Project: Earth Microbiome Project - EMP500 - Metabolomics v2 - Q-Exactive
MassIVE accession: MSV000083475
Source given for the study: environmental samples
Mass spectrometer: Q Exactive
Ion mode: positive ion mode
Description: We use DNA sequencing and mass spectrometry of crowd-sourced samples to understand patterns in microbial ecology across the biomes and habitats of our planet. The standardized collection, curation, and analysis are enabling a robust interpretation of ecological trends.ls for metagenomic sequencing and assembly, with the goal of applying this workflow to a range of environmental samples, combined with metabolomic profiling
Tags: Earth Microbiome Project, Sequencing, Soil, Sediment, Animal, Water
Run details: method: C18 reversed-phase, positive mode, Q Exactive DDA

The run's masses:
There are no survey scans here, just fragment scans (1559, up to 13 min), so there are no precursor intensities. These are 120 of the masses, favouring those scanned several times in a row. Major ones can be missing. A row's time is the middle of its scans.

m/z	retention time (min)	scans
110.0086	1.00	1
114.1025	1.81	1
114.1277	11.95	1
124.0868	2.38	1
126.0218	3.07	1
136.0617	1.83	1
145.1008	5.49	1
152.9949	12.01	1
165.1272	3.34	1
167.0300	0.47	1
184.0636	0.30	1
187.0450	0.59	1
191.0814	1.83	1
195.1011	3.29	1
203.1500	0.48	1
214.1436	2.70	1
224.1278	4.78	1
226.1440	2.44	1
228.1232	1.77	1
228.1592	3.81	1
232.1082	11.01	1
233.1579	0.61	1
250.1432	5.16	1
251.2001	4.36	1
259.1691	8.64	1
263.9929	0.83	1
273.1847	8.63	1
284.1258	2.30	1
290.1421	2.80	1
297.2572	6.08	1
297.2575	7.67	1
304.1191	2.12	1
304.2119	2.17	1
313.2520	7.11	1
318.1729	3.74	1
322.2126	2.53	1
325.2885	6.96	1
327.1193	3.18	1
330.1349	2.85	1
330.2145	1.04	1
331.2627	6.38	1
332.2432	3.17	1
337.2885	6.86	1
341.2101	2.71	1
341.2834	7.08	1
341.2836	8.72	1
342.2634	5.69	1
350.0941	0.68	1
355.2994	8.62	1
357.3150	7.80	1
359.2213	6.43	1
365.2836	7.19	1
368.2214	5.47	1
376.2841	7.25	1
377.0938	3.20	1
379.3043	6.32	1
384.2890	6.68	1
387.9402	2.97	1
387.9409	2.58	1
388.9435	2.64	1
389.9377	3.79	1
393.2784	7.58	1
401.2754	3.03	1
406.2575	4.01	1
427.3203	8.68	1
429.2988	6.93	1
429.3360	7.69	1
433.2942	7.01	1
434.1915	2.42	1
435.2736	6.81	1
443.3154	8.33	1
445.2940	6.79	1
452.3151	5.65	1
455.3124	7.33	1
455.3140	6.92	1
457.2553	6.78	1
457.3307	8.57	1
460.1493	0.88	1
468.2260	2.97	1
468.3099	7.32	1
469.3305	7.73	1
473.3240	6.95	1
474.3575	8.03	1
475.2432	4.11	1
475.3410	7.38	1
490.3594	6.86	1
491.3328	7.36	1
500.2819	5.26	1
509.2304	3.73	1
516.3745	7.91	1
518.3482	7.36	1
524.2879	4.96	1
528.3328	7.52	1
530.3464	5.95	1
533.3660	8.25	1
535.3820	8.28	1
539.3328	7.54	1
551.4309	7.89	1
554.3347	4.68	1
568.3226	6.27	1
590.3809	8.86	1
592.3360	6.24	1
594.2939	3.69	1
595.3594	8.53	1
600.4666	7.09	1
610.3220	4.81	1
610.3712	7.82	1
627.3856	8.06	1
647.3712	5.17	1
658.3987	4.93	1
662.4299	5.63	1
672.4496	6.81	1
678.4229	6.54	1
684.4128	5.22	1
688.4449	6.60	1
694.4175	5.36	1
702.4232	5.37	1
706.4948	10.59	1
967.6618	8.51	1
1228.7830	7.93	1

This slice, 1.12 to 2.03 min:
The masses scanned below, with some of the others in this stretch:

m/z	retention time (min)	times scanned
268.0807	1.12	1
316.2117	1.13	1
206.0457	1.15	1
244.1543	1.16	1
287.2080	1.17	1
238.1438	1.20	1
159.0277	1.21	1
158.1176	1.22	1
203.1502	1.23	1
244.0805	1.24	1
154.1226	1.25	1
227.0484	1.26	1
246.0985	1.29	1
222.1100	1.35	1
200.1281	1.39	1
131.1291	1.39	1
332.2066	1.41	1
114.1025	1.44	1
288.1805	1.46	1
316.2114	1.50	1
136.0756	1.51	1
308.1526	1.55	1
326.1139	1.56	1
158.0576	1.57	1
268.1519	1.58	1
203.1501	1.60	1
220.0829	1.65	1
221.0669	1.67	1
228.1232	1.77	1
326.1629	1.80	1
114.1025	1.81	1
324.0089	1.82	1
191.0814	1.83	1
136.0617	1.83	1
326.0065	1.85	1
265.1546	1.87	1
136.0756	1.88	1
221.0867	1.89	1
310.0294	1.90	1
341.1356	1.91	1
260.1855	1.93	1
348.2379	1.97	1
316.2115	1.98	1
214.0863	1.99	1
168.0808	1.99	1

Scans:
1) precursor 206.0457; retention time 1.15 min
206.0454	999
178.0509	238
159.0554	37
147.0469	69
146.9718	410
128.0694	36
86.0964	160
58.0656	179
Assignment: [M+Na]+ of C5H13NO4S; best candidate, uncertain: choline sulfate, C[N+](C)(C)CCOS(=O)(=O)[O-].
Peaks: 58.0656 C3H8N+; 86.0964 C5H12N+; 146.9718 C2H4NaO4S+ (C3H9N lost); 206.0454 C5H13NNaO4S+ (precursor)
Ranked candidates for C5H13NO4S [M+Na]+: choline sulfate, C[N+](C)(C)CCOS(=O)(=O)[O-] 0.66; other 0.34

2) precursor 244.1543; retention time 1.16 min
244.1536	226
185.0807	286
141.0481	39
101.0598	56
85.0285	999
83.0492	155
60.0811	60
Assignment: C12H22NO4, seen as [M]+: CAR 5:1. The chain is known only by its carbons and double bonds. Class: acylcarnitine.
Peaks: 60.0811 C3H10N+; 83.0492 C5H7O+; 85.0285 C4H5O2+; 101.0598 C5H9O2+; 185.0807 C9H13O4+ (C3H9N lost); 244.1536 C12H22NO4+ (precursor)

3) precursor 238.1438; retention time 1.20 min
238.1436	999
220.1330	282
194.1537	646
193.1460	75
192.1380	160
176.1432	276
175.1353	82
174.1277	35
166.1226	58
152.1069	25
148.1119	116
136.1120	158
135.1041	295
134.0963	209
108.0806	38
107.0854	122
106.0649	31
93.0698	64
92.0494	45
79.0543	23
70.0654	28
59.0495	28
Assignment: C13H20NO3+; most likely C13H19NO3 as [M+H]+. No structure assigned.
Peaks: 59.0495 C3H7O+; 70.0654 C4H8N+; 92.0494 C6H6N+; 93.0698 C7H9+; 106.0649 C7H8N+; 107.0854 C8H11+; 108.0806 C7H10N+; 134.0963 C9H12N+; 135.1041 C9H13N+•; 136.1120 C9H14N+; 148.1119 C10H14N+ (C3H6O3 lost); 166.1226 C10H16NO+ (C3H4O2 lost); 174.1277 C12H16N+ (CH2O2 + H2O lost); 175.1353 C12H17N+•; 176.1432 C12H18N+ (CH2O3 lost); 192.1380 C12H18NO+ (CH2O2 lost); 193.1460 C12H19NO+•; 194.1537 C12H20NO+ (CO2 lost); 220.1330 C13H18NO2+ (H2O lost); 238.1436 C13H20NO3+ (precursor)

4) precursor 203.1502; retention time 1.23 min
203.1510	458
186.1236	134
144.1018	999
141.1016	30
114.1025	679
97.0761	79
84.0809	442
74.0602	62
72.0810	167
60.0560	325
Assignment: C8H19N4O2+; most likely C8H18N4O2 as [M+H]+. No structure assigned. Likely class: Carboxylic acids and derivatives.
Peaks: 72.0810 C4H10N+; 74.0602 C3H8NO+; 84.0809 C5H10N+; 97.0761 C5H9N2+; 114.1025 C5H12N3+ (C3H7NO2 lost); 144.1018 C7H14NO2+ (CH5N3 lost); 186.1236 C8H16N3O2+ (NH3 lost); 203.1510 C8H19N4O2+ (precursor)
Ranked candidates for C8H18N4O2 [M+H]+: N=C(N)NCCCCNCCC(=O)O (in silico) 0.11; CC(NC(=N)NCCCCN)C(=O)O 0.07; COCC(=O)NCCCCNC(=N)N (in silico) 0.06; other 0.76

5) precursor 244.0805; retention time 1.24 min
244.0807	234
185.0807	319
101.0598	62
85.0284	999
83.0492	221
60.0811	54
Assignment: C9H11N5NaO2+; most likely C9H11N5O2 as [M+Na]+. No structure assigned. Another ion of the same compound would help confirm this.
Peaks: 83.0492 C5H7O+; 85.0284 C4H5O2+; 101.0598 C5H9O2+; 244.0807 C9H11N5NaO2+ (precursor)

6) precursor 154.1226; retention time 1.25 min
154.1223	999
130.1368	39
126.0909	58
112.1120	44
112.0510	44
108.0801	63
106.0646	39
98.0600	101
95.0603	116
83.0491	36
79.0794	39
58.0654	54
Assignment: C9H16NO+; most likely C9H15NO as [M+H]+. No structure assigned.
Peaks: 58.0654 C3H8N+ (C6H8O lost); 83.0491 C5H7O+ (C4H9N lost); 98.0600 C5H8NO+ (C4H8 lost); 106.0646 C7H8N+; 108.0801 C7H10N+ (C2H6O lost); 112.1120 C7H14N+ (C2H2O lost); 126.0909 C7H12NO+ (C2H4 lost); 154.1223 C9H16NO+ (precursor)

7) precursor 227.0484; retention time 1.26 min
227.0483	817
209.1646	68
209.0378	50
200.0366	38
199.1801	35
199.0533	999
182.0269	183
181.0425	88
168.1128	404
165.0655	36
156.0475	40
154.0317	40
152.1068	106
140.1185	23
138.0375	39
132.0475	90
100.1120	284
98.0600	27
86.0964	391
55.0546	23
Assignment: C9H11N2O3S+; most likely C9H10N2O3S as [M+H]+. No structure assigned.

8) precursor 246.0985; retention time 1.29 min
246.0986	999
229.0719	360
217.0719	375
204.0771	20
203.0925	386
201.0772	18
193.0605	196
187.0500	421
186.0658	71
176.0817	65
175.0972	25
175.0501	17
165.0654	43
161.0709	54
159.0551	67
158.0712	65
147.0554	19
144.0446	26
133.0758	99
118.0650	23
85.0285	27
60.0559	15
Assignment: C11H12N5O2+; most likely C11H11N5O2 as [M+H]+. No structure assigned.
Peaks: 85.0285 C4H5O2+; 118.0650 C8H8N+; 133.0758 C8H9N2+; 144.0446 C9H6NO+; 147.0554 C8H7N2O+ (C3H5N3O lost); 158.0712 C9H8N3+ (C2H4N2O2 lost); 159.0551 C9H7N2O+ (C2H5N3O lost); 161.0709 C9H9N2O+ (C2H3N3O lost); 165.0654 C8H9N2O2+ (C3H3N3 lost); 175.0501 C9H7N2O2+ (C2H5N3 lost); 175.0972 C9H11N4+ (C2HNO2 lost); 176.0817 C9H10N3O+ (C2H2N2O lost); 186.0658 C10H8N3O+ (CH4N2O lost); 187.0500 C10H7N2O2+ (CH5N3 lost); 201.0772 C10H9N4O+ (CH3NO lost); 203.0925 C10H11N4O+ (HNCO lost); 204.0771 C10H10N3O2+ (CH2N2 lost); 217.0719 C10H9N4O2+ (CH3N lost); 229.0719 C11H9N4O2+ (NH3 lost); 246.0986 C11H12N5O2+ (precursor)
Ranked candidates for C11H11N5O2 [M+H]+: N=C1NC(=O)C(=C2CCNC(=O)c3[nH]ccc32)N1 0.50; NC1=NC(=C2CNC(=O)c3[nH]ccc3C2)C(=O)N1 0.06; other 0.44

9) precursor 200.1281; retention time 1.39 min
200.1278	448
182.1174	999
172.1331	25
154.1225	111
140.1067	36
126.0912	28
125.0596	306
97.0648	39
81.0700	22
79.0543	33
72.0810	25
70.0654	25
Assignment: The ion is C10H18NO3+.
Peaks: 125.0596 C7H9O2+ (C3H9NO lost); 154.1225 C9H16NO+ (CH2O2 lost); 182.1174 C10H16NO2+ (H2O lost); 200.1278 C10H18NO3+ (precursor)

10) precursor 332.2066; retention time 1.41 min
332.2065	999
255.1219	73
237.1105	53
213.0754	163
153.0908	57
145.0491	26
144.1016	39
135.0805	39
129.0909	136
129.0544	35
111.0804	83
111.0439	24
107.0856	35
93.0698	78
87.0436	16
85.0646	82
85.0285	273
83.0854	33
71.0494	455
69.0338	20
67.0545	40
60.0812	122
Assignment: Fragments are those of a acylcarnitine. Mass fits CAR 9:1;O2, C16H29NO6, as [M+H]+.
Peaks: 60.0812 C3H10N+; 67.0545 C5H7+; 69.0338 C4H5O+; 71.0494 C4H7O+; 83.0854 C6H11+; 85.0285 C4H5O2+; 85.0646 C5H9O+; 93.0698 C7H9+; 107.0856 C8H11+; 111.0439 C6H7O2+; 111.0804 C7H11O+; 129.0544 C6H9O3+; 129.0909 C7H13O2+; 135.0805 C9H11O+; 144.1016 C7H14NO2+; 145.0491 C6H9O4+; 153.0908 C9H13O2+; 255.1219 C13H19O5+; 332.2065 C16H30NO6+ (precursor)

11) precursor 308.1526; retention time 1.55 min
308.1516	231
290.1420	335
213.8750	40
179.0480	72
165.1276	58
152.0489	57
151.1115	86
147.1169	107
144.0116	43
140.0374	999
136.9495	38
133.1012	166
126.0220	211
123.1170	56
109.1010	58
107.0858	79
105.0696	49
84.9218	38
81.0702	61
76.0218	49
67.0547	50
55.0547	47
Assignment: Tentative composition C13H26NO5S+.
Peaks: 55.0547 C4H7+; 67.0547 C5H7+; 76.0218 C2H6NS+; 81.0702 C6H9+; 105.0696 C8H9+; 107.0858 C8H11+; 109.1010 C8H13+; 126.0220 C2H8NO3S+; 140.0374 C3H10NO3S+; 144.0116 C5H6NO2S+; 147.1169 C11H15+; 151.1115 C10H15O+; 165.1276 C11H17O+; 290.1420 C13H24NO4S+ (H2O lost); 308.1516 C13H26NO5S+ (precursor)

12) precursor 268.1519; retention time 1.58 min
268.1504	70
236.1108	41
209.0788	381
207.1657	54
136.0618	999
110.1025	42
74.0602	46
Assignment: The ion is C12H23NNaO4+. Another ion of the same compound would help confirm this.

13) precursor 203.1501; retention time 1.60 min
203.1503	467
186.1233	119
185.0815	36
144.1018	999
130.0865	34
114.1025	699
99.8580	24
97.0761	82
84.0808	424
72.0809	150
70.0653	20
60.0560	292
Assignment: C8H19N4O2+; most likely C8H18N4O2 as [M+H]+. No structure assigned. Likely class: Carboxylic acids and derivatives.
Peaks: 72.0809 C4H10N+; 84.0808 C5H10N+; 97.0761 C5H9N2+; 114.1025 C5H12N3+ (C3H7NO2 lost); 144.1018 C7H14NO2+ (CH5N3 lost); 186.1233 C8H16N3O2+ (NH3 lost); 203.1503 C8H19N4O2+ (precursor)
Ranked candidates for C8H18N4O2 [M+H]+: N=C(N)NCCCCNCCC(=O)O (in silico) 0.11; CC(NC(=N)NCCCCN)C(=O)O 0.07; COCC(=O)NCCCCNC(=N)N (in silico) 0.06; other 0.76

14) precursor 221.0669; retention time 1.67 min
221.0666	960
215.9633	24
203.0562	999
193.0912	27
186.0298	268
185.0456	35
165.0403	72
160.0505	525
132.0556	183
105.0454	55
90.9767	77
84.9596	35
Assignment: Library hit: 6-propionylpteridine-2,4(1H,3H)-dione; C9H8N4O3; [M+H]+; CCC(=O)c1cnc2[nH]c(=O)[nH]c(=O)c2n1. No standard was run, so an isomer is possible. Compound class: Organoheterocyclic compounds > Pteridines and derivatives.
Peaks: 105.0454 C6H5N2+; 132.0556 C7H6N3+ (C2H3NO3 lost); 160.0505 C8H6N3O+ (CH3NO2 lost); 165.0403 C6H5N4O2+ from *c1cnc2[nH]c(=O)[nH]c(=O)c2n1; 185.0456 C9H5N4O+ (2 H2O lost); 203.0562 C9H7N4O2+ (H2O lost); 221.0666 C9H9N4O3+ (precursor)

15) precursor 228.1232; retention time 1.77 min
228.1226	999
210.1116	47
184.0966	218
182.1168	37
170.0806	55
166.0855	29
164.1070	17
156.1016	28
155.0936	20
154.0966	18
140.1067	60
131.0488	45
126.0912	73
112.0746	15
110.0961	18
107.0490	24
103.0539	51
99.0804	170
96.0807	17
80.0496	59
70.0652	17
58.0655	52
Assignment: The ion is C11H18NO4+.
Peaks: 58.0655 C3H8N+; 70.0652 C4H8N+; 80.0496 C5H6N+; 96.0807 C6H10N+; 99.0804 C6H11O+; 103.0539 C8H7+; 107.0490 C7H7O+; 110.0961 C7H12N+; 112.0746 C6H10NO+; 126.0912 C7H12NO+; 131.0488 C9H7O+; 140.1067 C8H14NO+ (C3H4O3 lost); 156.1016 C8H14NO2+ (C3H4O2 lost); 164.1070 C10H14NO+ (CH2O2 + H2O lost); 166.0855 C9H12NO2+ (C2H6O2 lost); 170.0806 C8H12NO3+ (C3H6O lost); 182.1168 C10H16NO2+ (CH2O2 lost); 184.0966 C9H14NO3+ (C2H4O lost); 210.1116 C11H16NO3+ (H2O lost); 228.1226 C11H18NO4+ (precursor)

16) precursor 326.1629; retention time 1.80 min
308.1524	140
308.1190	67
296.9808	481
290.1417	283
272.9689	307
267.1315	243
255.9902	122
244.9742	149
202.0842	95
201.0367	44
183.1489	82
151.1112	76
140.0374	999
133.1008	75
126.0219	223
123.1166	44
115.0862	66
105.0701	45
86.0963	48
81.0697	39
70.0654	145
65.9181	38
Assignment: Precursor loses H2O to 308.1524, 2 H2O to 290.1417. By mass alone: 151.1112 C10H15O+, 115.0862 C5H11N2O+, 70.0654 C4H8N+.

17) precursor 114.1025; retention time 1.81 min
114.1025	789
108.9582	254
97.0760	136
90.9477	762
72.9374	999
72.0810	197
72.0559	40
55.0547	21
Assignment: Tentative composition C5H12N3+. Much of the strong signal is not assigned to this ion.

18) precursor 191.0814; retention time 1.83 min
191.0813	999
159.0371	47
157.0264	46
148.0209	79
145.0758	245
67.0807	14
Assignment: C10H11N2O2+; most likely C10H10N2O2 as [M+H]+. No structure assigned.
Peaks: 145.0758 C9H9N2+ (CH2O2 lost); 191.0813 C10H11N2O2+ (precursor)
Ranked candidates for C10H10N2O2 [M+H]+: 2-(2-amino-6-cyanophenyl)propanoic acid, CC(C(=O)O)c1c(N)cccc1C#N 0.08; 2-(7-methyl-1H-pyrrolo[3,2-b]pyridin-3-yl)acetic acid, Cc1ccnc2c(CC(=O)O)c[nH]c12 0.05; 4-cyano-phenylalanine, N#Cc1ccc(CC(N)C(=O)O)cc1 0.04; other 0.83

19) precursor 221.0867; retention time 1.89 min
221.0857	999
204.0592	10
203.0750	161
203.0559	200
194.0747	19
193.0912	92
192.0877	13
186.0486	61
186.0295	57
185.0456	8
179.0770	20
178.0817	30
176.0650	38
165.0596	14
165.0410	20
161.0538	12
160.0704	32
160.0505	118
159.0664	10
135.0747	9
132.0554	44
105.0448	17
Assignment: Precursor loses H2O to 203.0750, CO to 193.0912, H2O + NH3 to 186.0486, CH3NO to 176.0650. By mass alone: 132.0554 C7H6N3+, 105.0448 C6H5N2+.

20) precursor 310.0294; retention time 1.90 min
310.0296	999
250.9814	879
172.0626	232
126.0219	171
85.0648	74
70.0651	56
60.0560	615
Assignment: C11H13BrN5O+; most likely C11H12BrN5O as [M+H]+. No structure assigned.
Peaks: 70.0651 C4H8N+; 85.0648 C5H9O+; 250.9814 C10H8BrN2O+ (CH5N3 lost); 310.0296 C11H13BrN5O+ (precursor)
Ranked candidates for C11H12BrN5O [M+H]+: Monobromoisophakellin, NC1=NC23CCCN2C(=O)c2[nH]cc(Br)c2C3N1 0.26; monobromophakellin, NC1=NC23CCCN2C(=O)c2cc(Br)cn2C3N1 0.04; other 0.70

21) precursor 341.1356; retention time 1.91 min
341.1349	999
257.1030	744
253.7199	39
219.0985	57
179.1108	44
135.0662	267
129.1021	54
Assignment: C16H17N6O3+; most likely C16H16N6O3 as [M+H]+. No structure assigned.
Peaks: 135.0662 C6H7N4+; 219.0985 C9H11N6O+; 257.1030 C13H13N4O2+ (C3H4N2O lost); 341.1349 C16H17N6O3+ (precursor)
Ranked candidates for C16H16N6O3 [M+H]+: clathridimine, CN1C(=N)NC(=Nc2nc(Cc3ccc4c(c3)OCO4)cn2C)C1=O 0.25; Cc1noc(CNc2ncc(Cc3ccc4c(c3)OCO4)c(N)n2)n1 (in silico) 0.05; other 0.70

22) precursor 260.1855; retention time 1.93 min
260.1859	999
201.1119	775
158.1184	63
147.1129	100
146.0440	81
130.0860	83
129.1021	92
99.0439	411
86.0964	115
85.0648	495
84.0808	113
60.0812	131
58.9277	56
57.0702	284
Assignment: The ion is C13H26NO4+. Likely class: Fatty Acyls.
Peaks: 57.0702 C4H9+; 60.0812 C3H10N+; 84.0808 C5H10N+; 85.0648 C5H9O+; 86.0964 C5H12N+; 99.0439 C5H7O2+; 130.0860 C6H12NO2+; 146.0440 C5H8NO4+; 201.1119 C10H17O4+ (C3H9N lost); 260.1859 C13H26NO4+ (precursor)

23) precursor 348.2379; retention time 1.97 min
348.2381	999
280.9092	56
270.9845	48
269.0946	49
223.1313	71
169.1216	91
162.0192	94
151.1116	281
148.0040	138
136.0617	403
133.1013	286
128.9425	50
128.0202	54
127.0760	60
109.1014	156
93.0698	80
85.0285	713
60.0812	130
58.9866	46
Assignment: Level 3: CAR 10:0;O2 | C17H33NO6 | [M+H]+.
Peaks: 60.0812 C3H10N+; 85.0285 C4H5O2+; 93.0698 C7H9+; 109.1014 C8H13+; 127.0760 C7H11O2+; 151.1116 C10H15O+; 169.1216 C10H17O2+; 348.2381 C17H34NO6+ (precursor)

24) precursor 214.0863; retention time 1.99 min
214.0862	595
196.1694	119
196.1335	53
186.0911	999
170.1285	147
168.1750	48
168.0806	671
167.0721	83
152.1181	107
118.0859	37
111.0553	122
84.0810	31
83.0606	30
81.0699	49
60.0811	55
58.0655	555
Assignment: C13H12NO2+; most likely C13H11NO2 as [M+H]+. No structure assigned. Likely class: Pyridines and derivatives.
Peaks: 168.0806 C12H10N+ (CH2O2 lost); 186.0911 C12H12NO+ (CO lost); 214.0862 C13H12NO2+ (precursor)

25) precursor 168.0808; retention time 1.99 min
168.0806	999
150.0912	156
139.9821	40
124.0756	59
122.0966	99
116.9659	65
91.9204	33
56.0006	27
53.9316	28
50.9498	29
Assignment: The ion is C12H10N+. Possibly formed in the source.

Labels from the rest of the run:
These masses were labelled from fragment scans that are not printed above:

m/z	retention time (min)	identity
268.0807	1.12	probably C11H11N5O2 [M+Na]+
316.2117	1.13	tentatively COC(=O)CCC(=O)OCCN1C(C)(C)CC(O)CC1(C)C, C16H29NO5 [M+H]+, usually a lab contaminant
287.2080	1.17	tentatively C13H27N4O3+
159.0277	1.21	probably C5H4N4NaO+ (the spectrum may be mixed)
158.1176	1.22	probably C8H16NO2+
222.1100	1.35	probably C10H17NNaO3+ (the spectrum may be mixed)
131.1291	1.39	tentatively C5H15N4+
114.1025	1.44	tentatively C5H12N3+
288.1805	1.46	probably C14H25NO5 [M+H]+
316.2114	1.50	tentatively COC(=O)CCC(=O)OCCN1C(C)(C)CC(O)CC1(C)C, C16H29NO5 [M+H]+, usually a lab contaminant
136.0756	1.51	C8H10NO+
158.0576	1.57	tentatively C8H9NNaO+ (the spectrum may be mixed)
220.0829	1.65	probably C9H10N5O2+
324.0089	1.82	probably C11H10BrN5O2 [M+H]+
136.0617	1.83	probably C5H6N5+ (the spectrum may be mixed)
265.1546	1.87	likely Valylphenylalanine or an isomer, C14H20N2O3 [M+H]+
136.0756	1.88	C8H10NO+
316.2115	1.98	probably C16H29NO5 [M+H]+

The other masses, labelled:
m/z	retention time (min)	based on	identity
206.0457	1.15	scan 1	tentatively choline sulfate, C5H13NO4S [M+Na]+
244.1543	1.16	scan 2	putatively CAR 5:1, C12H22NO4 [M]+
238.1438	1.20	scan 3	probably C13H19NO3 [M+H]+
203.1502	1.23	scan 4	probably C8H18N4O2 [M+H]+
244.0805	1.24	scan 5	probably C9H11N5O2 [M+Na]+
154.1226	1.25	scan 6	probably C9H15NO [M+H]+
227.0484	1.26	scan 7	probably C9H10N2O3S [M+H]+
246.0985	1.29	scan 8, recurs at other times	probably C11H11N5O2 [M+H]+ (perhaps background, or a peak's tail)
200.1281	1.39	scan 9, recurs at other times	C10H18NO3+ (perhaps background, or a peak's tail)
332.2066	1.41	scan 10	CAR 9:1;O2, C16H29NO6 [M+H]+
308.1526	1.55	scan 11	tentatively C13H26NO5S+
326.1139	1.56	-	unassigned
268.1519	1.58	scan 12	probably C12H23NNaO4+
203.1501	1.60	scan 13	probably C8H18N4O2 [M+H]+
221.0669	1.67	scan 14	putatively 6-propionylpteridine-2,4(1H,3H)-dione, C9H8N4O3 [M+H]+
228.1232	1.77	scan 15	C11H18NO4+
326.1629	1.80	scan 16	unassigned
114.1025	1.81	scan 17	tentatively C5H12N3+ (the spectrum may be mixed)
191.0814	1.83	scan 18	probably C10H10N2O2 [M+H]+
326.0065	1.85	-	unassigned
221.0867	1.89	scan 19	unassigned
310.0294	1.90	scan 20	probably C11H12BrN5O [M+H]+
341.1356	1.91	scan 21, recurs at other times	probably C16H16N6O3 [M+H]+ (perhaps background, or a peak's tail)
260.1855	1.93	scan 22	C13H26NO4+
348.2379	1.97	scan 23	CAR 10:0;O2, C17H33NO6 [M+H]+
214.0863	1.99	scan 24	probably C13H11NO2 [M+H]+
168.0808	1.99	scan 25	probably C12H10N+